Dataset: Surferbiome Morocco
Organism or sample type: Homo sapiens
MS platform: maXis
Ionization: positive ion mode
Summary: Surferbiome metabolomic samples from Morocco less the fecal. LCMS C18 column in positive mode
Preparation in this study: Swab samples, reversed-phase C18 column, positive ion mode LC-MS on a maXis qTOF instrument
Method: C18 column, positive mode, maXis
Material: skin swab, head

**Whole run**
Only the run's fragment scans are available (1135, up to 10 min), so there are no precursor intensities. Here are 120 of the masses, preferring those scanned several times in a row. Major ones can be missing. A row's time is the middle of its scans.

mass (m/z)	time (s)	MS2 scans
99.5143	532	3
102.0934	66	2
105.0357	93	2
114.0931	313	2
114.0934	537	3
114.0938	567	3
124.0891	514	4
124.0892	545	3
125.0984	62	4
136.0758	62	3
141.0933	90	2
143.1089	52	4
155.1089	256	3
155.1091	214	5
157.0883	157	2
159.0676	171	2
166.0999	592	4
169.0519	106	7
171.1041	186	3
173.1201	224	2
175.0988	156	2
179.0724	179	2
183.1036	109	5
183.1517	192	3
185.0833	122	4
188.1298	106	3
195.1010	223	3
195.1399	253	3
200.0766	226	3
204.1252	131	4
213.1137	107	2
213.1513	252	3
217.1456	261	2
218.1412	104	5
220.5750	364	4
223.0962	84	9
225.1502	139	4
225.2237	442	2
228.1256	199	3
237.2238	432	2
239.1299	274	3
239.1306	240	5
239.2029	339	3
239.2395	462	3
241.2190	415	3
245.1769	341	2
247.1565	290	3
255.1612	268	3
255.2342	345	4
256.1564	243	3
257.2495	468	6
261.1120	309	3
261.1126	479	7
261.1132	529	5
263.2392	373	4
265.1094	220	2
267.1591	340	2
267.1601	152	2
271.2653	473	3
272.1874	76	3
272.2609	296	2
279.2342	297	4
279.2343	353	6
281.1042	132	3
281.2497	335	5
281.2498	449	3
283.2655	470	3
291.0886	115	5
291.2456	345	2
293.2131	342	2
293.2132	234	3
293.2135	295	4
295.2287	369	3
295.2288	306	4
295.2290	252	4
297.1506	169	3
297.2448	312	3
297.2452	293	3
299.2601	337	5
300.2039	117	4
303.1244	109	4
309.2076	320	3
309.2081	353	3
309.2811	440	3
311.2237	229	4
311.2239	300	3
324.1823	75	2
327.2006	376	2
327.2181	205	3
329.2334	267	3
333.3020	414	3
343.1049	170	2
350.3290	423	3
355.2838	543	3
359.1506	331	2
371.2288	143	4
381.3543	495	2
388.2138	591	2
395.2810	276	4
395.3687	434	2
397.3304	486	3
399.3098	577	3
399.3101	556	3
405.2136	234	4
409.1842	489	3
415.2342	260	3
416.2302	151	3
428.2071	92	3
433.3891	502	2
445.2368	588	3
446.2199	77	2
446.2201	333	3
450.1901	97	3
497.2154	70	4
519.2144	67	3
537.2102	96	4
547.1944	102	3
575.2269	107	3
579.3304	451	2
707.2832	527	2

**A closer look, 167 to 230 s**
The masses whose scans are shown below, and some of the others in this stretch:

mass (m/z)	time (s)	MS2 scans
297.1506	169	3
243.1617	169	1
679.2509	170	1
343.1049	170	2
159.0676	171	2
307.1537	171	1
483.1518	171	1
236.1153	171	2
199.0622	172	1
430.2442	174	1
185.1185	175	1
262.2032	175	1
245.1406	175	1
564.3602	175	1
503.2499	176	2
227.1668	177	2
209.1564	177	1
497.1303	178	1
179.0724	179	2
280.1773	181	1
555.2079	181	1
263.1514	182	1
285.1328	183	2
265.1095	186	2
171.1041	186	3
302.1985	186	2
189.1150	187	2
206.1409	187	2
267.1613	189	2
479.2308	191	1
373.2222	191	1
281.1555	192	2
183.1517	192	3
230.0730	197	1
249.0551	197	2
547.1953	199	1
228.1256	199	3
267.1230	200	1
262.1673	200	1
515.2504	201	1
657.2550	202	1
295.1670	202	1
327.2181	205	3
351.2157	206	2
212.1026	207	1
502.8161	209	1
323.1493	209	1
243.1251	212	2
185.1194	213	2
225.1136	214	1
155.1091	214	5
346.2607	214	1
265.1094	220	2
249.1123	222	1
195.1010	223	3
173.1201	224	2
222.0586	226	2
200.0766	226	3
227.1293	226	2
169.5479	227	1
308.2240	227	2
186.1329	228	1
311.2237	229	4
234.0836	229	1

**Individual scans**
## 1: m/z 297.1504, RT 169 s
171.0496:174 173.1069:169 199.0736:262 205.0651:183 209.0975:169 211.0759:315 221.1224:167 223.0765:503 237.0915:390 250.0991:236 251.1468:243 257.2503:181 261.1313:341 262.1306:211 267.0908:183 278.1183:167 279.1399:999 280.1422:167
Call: Precursor loses H2O to 279.1399, 2 H2O to 261.1313, CH2O2 to 251.1468.

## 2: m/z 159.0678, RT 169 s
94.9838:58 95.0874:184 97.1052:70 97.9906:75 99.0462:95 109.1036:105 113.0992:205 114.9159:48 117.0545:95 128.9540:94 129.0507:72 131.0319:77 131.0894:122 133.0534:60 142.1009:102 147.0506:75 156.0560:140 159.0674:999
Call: Precursor loses C2H4O2 to 99.0462. By mass alone: 99.0462 C5H7O2+.

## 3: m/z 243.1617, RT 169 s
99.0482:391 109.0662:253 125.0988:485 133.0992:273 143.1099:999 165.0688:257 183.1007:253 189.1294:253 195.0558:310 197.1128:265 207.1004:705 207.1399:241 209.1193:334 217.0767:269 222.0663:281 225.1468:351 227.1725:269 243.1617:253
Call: Composition C13H23O4+; not identified further. This scan alone may not settle the call. Some main peaks are unassigned, so the spectrum may be mixed.

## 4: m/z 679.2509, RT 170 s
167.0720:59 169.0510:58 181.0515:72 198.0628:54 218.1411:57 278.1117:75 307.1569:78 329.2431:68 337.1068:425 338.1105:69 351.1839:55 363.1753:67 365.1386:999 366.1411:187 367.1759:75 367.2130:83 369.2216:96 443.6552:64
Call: Ion formula probably C35H35N8O5S+. (p = 0.57).
Structure candidates for C35H34N8O5S [M+H]+, most likely first:
[C-]#[N+]C(=Cc1cc2c(s1)-c1ccc(N(C)CCOC(=O)NCc3ccc(COc4nc(N)nc5nc[nH]c45)cc3)cc1C2(C)C)C(=O)OC (0.29)
COC(=O)C(C#N)=Cc1cc2c(s1)-c1ccc(N(C)CCOC(=O)NCc3ccc(COc4nc(N)nc5nc[nH]c45)cc3)cc1C2(C)C (0.12)
other (0.59)
Annotated peaks:
198.0628: C6H8N5O3+

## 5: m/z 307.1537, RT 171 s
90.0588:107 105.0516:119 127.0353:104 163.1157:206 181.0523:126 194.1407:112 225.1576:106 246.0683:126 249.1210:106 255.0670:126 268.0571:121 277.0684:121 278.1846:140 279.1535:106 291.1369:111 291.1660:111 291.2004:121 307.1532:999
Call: Ion formula probably C15H24NaO5+. This ion alone may not settle the call.

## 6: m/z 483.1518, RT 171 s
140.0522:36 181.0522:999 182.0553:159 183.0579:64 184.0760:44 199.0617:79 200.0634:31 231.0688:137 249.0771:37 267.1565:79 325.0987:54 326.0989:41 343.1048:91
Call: [M+H]+ of C22H26O12; a weak lead is 4-Hydroxy-2-methoxyphenol 1-O-(6-O-syringoyl)glucoside, COc1cc(O)ccc1OC1OC(COC(=O)c2cc(OC)c(O)c(OC)c2)C(O)C(O)C1O or something close to it. (p = 0.50). Likely class: Tannins.
Structure candidates for C22H26O12 [M+H]+, most likely first:
4-Hydroxy-2-methoxyphenol 1-O-(6-O-syringoyl)glucoside, COc1cc(O)ccc1OC1OC(COC(=O)c2cc(OC)c(O)c(OC)c2)C(O)C(O)C1O (0.20)
COc1cc(OC2OC(COC(=O)c3cc(OC)c(O)c(OC)c3)C(O)C(O)C2O)ccc1O (0.11)
other (0.69)
Annotated peaks:
181.0522: C9H9O4+
199.0617: C9H11O5+
231.0688: C13H11O4+
343.1048: C15H19O9+

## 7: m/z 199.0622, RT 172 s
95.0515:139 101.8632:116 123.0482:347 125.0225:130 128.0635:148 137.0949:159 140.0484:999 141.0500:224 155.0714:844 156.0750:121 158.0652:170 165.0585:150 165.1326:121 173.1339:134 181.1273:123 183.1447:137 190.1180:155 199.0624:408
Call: Tentatively Syringic acid, COc1cc(C(=O)O)cc(OC)c1O (C9H10O5, [M+H]+).

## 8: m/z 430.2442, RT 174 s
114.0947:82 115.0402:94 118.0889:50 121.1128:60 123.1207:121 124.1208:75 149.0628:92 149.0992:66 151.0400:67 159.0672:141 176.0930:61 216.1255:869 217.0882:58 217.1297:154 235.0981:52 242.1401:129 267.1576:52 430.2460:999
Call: Tentatively COC(=O)CCC(=O)OCCN1C(C)(C)CC(OC(=O)CCC(=O)OC)CC1(C)C (C21H35NO8, [M+H]+). This scan alone may not settle the call. (p = 0.62).
Structure candidates for C21H35NO8 [M+H]+, most likely first:
COC(=O)CCC(=O)OCCN1C(C)(C)CC(OC(=O)CCC(=O)OC)CC1(C)C (0.62)
other (0.38)
Annotated peaks:
115.0402: C5H7O3+
118.0889: C5H12NO2+
151.0400: C8H7O3+
159.0672: C7H11O4+
176.0930: C7H14NO4+
216.1255: C10H18NO4+
217.0882: C13H13O3+
235.0981: C13H15O4+
242.1401: C12H20NO4+
430.2460: C21H36NO8+ (precursor)

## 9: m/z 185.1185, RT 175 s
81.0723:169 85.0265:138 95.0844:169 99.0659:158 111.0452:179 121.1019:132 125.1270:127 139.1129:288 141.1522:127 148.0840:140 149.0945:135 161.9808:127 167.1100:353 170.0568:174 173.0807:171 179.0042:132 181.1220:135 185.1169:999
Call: Composition C10H17O3+; not identified further.

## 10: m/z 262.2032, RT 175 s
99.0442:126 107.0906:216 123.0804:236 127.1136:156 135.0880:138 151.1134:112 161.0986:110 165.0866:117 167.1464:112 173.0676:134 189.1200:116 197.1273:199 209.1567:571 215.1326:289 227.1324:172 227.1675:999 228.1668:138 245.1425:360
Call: Ion formula probably C13H28NO4+.

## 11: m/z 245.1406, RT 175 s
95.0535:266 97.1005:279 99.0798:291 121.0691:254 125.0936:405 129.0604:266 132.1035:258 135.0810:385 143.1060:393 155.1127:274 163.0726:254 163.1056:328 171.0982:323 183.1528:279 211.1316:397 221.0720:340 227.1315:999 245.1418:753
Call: Ion formula probably C12H21O5+. This scan alone may not settle the call. Some main peaks are unassigned, so the spectrum may be mixed.

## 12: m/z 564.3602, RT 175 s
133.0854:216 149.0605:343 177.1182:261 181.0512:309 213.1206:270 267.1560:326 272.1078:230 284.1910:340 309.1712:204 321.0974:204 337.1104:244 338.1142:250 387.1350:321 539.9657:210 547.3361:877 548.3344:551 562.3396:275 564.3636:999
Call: Composition C24H54NO13+; not identified further. This scan alone may not settle the call.

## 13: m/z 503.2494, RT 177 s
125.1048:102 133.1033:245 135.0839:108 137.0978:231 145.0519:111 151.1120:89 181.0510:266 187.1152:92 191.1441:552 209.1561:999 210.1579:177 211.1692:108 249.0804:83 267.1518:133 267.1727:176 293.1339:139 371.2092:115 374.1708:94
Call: Ion formula probably C24H39O11+. (p = 0.67).
Annotated peaks:
133.1033: C10H13+
137.0978: C9H13O+
145.0519: C6H9O4+
151.1120: C10H15O+
181.0510: C9H9O4+
187.1152: C13H15O+
191.1441: C13H19O+
209.1561: C13H21O2+
211.1692: C13H23O2+
249.0804: C13H13O5+
371.2092: C19H31O7+

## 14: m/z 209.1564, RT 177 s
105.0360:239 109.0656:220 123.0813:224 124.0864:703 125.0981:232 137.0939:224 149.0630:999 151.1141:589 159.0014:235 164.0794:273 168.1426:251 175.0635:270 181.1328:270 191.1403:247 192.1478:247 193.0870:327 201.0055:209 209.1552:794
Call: Ion formula probably C13H21O2+. This scan alone may not settle the call. Some main peaks are unassigned, so the spectrum may be mixed.

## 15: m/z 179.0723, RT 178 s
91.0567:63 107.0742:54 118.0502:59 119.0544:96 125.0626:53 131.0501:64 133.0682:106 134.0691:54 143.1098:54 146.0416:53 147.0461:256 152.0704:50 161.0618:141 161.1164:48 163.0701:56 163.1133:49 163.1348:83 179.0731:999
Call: [M+H]+ of C10H10O3; a weak lead is Coniferyl aldehyde, COc1cc(C=CC=O)ccc1O or something close to it.

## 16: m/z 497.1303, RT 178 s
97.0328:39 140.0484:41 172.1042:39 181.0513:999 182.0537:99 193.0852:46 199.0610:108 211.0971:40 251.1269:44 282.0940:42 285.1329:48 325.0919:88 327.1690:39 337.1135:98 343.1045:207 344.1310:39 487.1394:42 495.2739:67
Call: [M+H]+ of C22H24O13; a weak lead is COc1cc(C(=O)OCC2OC(Oc3cc(C(=O)O)ccc3O)C(O)C(O)C2O)cc(OC)c1O or something close to it. (p = 0.52). Likely class: Tannins. This scan alone may not settle the call.
Annotated peaks:
181.0513: C9H9O4+
199.0610: C9H11O5+
211.0971: C11H15O4+
325.0919: C15H17O8+
343.1045: C15H19O9+

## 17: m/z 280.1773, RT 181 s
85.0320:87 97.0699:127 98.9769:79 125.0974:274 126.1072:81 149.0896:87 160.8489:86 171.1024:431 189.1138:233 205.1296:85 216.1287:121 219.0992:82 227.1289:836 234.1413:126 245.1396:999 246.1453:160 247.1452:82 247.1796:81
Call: A weak lead: MG 9:1;O2, C12H22O6, [M+NH4]+. (p = 0.57).
Annotated peaks:
125.0974: C8H13O+
171.1024: C9H15O3+
189.1138: C9H17O4+ loss of C3H9NO2
227.1289: C12H19O4+ loss of 2 H2O + NH3
245.1396: C12H21O5+ loss of H2O + NH3

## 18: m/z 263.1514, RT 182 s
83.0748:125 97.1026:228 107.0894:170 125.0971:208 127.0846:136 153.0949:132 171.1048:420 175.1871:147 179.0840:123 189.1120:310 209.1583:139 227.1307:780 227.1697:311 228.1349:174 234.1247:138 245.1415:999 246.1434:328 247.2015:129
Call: Appears at about the same time as scan 17, and the two masses fit one molecule, C12H22O6, as [M+NH4]+ there and [M+H]+ here. Likely the lipid MG 9:1;O2 (C12H22O6, [M+H]+). Some main peaks are unassigned, so the spectrum may be mixed.

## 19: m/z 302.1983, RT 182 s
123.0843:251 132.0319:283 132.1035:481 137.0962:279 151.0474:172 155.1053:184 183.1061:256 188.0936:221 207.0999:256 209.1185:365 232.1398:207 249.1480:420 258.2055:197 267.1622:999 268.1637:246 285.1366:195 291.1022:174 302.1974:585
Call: Ion formula probably C15H28NO5+.

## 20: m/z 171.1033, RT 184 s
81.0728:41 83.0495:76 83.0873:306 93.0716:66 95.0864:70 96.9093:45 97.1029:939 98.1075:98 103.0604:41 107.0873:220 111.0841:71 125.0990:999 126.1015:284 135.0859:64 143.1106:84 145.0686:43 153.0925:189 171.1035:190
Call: Composition C9H15O3+; not identified further. This scan alone may not settle the call. (p = 0.96).
Structure candidates for C9H14O3 [M+H]+, most likely first:
3-butyl-3-methyloxolane-2,5-dione, CCCCC1(C)CC(=O)OC1=O (0.05)
3,3,4,4-tetramethyloxane-2,6-dione, CC1(C)CC(=O)OC(=O)C1(C)C (0.04)
3-methyl-3-propyloxane-2,6-dione, CCCC1(C)CCC(=O)OC1=O (0.03)
other (0.88)
Annotated peaks:
83.0495: C5H7O+ loss of C4H8O2
83.0873: C6H11+ loss of C3H4O3
93.0716: C7H9+ loss of C2H6O3
95.0864: C7H11+ loss of C2H4O3
97.1029: C7H13+ loss of C2H2O3
107.0873: C8H11+ loss of CH2O2 + H2O
153.0925: C9H13O2+ loss of H2O
171.1035: C9H15O3+ (precursor)

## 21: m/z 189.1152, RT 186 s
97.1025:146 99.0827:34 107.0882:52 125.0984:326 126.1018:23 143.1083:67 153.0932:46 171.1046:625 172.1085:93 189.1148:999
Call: Tentatively Azelaic acid, O=C(O)CCCCCCCC(=O)O (C9H16O4, [M+H]+). (p = 0.70). Likely class: Fatty Acyls.
Structure candidates for C9H16O4 [M+H]+, most likely first:
Azelaic acid, O=C(O)CCCCCCCC(=O)O (0.70)
other (0.30)
Annotated peaks:
97.1025: C7H13+ loss of C2H4O4
99.0827: C6H11O+ loss of C3H6O3
125.0984: C8H13O+ loss of CH2O2 + H2O
143.1083: C8H15O2+ loss of CH2O2
153.0932: C9H13O2+ loss of 2 H2O
171.1046: C9H15O3+ loss of H2O
189.1148: C9H17O4+ (precursor)

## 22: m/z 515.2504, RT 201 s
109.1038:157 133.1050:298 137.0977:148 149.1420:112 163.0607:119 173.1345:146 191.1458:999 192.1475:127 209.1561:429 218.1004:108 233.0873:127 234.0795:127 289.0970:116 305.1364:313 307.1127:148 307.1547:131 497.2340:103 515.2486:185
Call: Ion formula probably C25H39O11+. (p = 0.81).
Annotated peaks:
109.1038: C8H13+
137.0977: C9H13O+
163.0607: C6H11O5+
173.1345: C13H17+
191.1458: C13H19O+
209.1561: C13H21O2+
289.0970: C12H17O8+
307.1547: C17H23O5+
515.2486: C25H39O11+ (precursor)

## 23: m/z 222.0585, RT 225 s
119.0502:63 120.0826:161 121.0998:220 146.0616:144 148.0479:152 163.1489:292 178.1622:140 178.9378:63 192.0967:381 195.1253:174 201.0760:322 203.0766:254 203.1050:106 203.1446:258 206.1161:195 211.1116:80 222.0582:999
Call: Ion formula probably C9H13NNaO2S+. This ion alone may not settle the call.

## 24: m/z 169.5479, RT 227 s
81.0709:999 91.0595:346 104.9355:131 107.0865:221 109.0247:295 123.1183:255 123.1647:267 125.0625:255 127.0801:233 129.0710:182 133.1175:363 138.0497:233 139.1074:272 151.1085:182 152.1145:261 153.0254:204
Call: Not annotated.

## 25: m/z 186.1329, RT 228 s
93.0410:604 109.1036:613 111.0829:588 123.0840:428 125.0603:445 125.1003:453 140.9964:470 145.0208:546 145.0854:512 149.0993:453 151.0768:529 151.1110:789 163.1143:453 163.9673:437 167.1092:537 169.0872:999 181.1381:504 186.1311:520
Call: By mass alone: 109.1036 C8H13+.

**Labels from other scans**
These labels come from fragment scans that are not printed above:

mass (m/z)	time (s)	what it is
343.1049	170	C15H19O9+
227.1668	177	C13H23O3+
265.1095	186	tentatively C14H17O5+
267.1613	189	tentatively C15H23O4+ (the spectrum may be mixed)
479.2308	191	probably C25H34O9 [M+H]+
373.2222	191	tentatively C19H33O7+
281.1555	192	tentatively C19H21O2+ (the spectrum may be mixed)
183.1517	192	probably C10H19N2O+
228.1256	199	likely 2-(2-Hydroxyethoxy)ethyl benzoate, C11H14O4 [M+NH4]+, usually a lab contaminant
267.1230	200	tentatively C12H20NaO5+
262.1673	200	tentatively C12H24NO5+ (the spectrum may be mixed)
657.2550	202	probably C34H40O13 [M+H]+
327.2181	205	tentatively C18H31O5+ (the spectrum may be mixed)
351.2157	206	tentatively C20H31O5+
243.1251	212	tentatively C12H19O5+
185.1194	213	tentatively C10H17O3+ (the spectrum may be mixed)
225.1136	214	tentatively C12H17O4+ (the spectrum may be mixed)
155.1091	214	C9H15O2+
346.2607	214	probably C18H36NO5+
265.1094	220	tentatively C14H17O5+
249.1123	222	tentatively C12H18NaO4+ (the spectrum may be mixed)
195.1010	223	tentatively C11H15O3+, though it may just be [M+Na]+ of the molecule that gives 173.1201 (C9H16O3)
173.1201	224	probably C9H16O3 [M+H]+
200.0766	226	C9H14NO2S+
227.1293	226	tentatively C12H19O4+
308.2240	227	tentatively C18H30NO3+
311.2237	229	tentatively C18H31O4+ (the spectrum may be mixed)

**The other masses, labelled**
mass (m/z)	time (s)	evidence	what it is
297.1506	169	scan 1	unlabelled
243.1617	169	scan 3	probably C13H23O4+ (the spectrum may be mixed)
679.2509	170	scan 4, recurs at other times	tentatively C35H35N8O5S+ (perhaps background, or a peak's tail)
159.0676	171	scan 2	unlabelled
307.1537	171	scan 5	tentatively C15H24NaO5+
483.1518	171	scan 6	tentatively 4-Hydroxy-2-methoxyphenol 1-O-(6-O-syringoyl)glucoside or an isomer, C22H26O12 [M+H]+
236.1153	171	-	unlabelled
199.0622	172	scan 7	tentatively Syringic acid, C9H10O5 [M+H]+
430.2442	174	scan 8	tentatively COC(=O)CCC(=O)OCCN1C(C)(C)CC(OC(=O)CCC(=O)OC)CC1(C)C, C21H35NO8 [M+H]+, usually a lab contaminant
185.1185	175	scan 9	probably C10H17O3+
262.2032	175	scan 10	tentatively C13H28NO4+
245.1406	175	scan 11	tentatively C12H21O5+ (the spectrum may be mixed)
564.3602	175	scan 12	probably C24H54NO13+
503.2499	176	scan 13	tentatively C24H39O11+
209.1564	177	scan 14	tentatively C13H21O2+ (the spectrum may be mixed)
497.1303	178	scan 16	tentatively COc1cc(C(=O)OCC2OC(Oc3cc(C(=O)O)ccc3O)C(O)C(O)C2O)cc(OC)c1O or an isomer, C22H24O13 [M+H]+
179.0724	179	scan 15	tentatively Coniferyl aldehyde or an isomer, C10H10O3 [M+H]+
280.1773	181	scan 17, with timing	probably [M+NH4]+ of the molecule that gives 263.1514 (likely MG 9:1;O2)
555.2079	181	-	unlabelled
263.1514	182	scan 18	likely MG 9:1;O2, C12H22O6 [M+H]+ (the spectrum may be mixed)
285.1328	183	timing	probably [M+Na]+ of the molecule that gives 263.1514 (likely MG 9:1;O2)
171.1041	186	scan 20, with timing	probably [M+H-H2O]+ of the molecule that gives 189.1150 (tentatively Azelaic acid)
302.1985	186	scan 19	tentatively C15H28NO5+
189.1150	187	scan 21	tentatively Azelaic acid, C9H16O4 [M+H]+
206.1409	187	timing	probably [M+NH4]+ of the molecule that gives 189.1150 (tentatively Azelaic acid)
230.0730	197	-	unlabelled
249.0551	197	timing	probably [M+K]+ of the molecule that gives 228.1256 (likely 2-(2-Hydroxyethoxy)ethyl benzoate), usually a lab contaminant
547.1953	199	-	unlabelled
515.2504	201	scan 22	tentatively C25H39O11+
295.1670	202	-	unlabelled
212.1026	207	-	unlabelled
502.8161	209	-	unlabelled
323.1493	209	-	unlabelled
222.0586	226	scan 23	tentatively C9H13NNaO2S+
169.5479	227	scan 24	unlabelled
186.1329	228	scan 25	unlabelled
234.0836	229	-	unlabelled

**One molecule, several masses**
- At 182 s, 3 masses probably come from one molecule, likely MG 9:1;O2 (C12H22O6): 263.1514 [M+H]+, 285.1328 [M+Na]+ and 280.1773 [M+NH4]+.
- At 187 s, 3 masses probably come from one molecule, tentatively Azelaic acid (C9H16O4): 189.1150 [M+H]+, 206.1409 [M+NH4]+ and 171.1041 [M+H-H2O]+.
- At 199 s, 2 masses probably come from one molecule, likely 2-(2-Hydroxyethoxy)ethyl benzoate (C11H14O4), usually a lab contaminant: 228.1256 [M+NH4]+ and 249.0551 [M+K]+.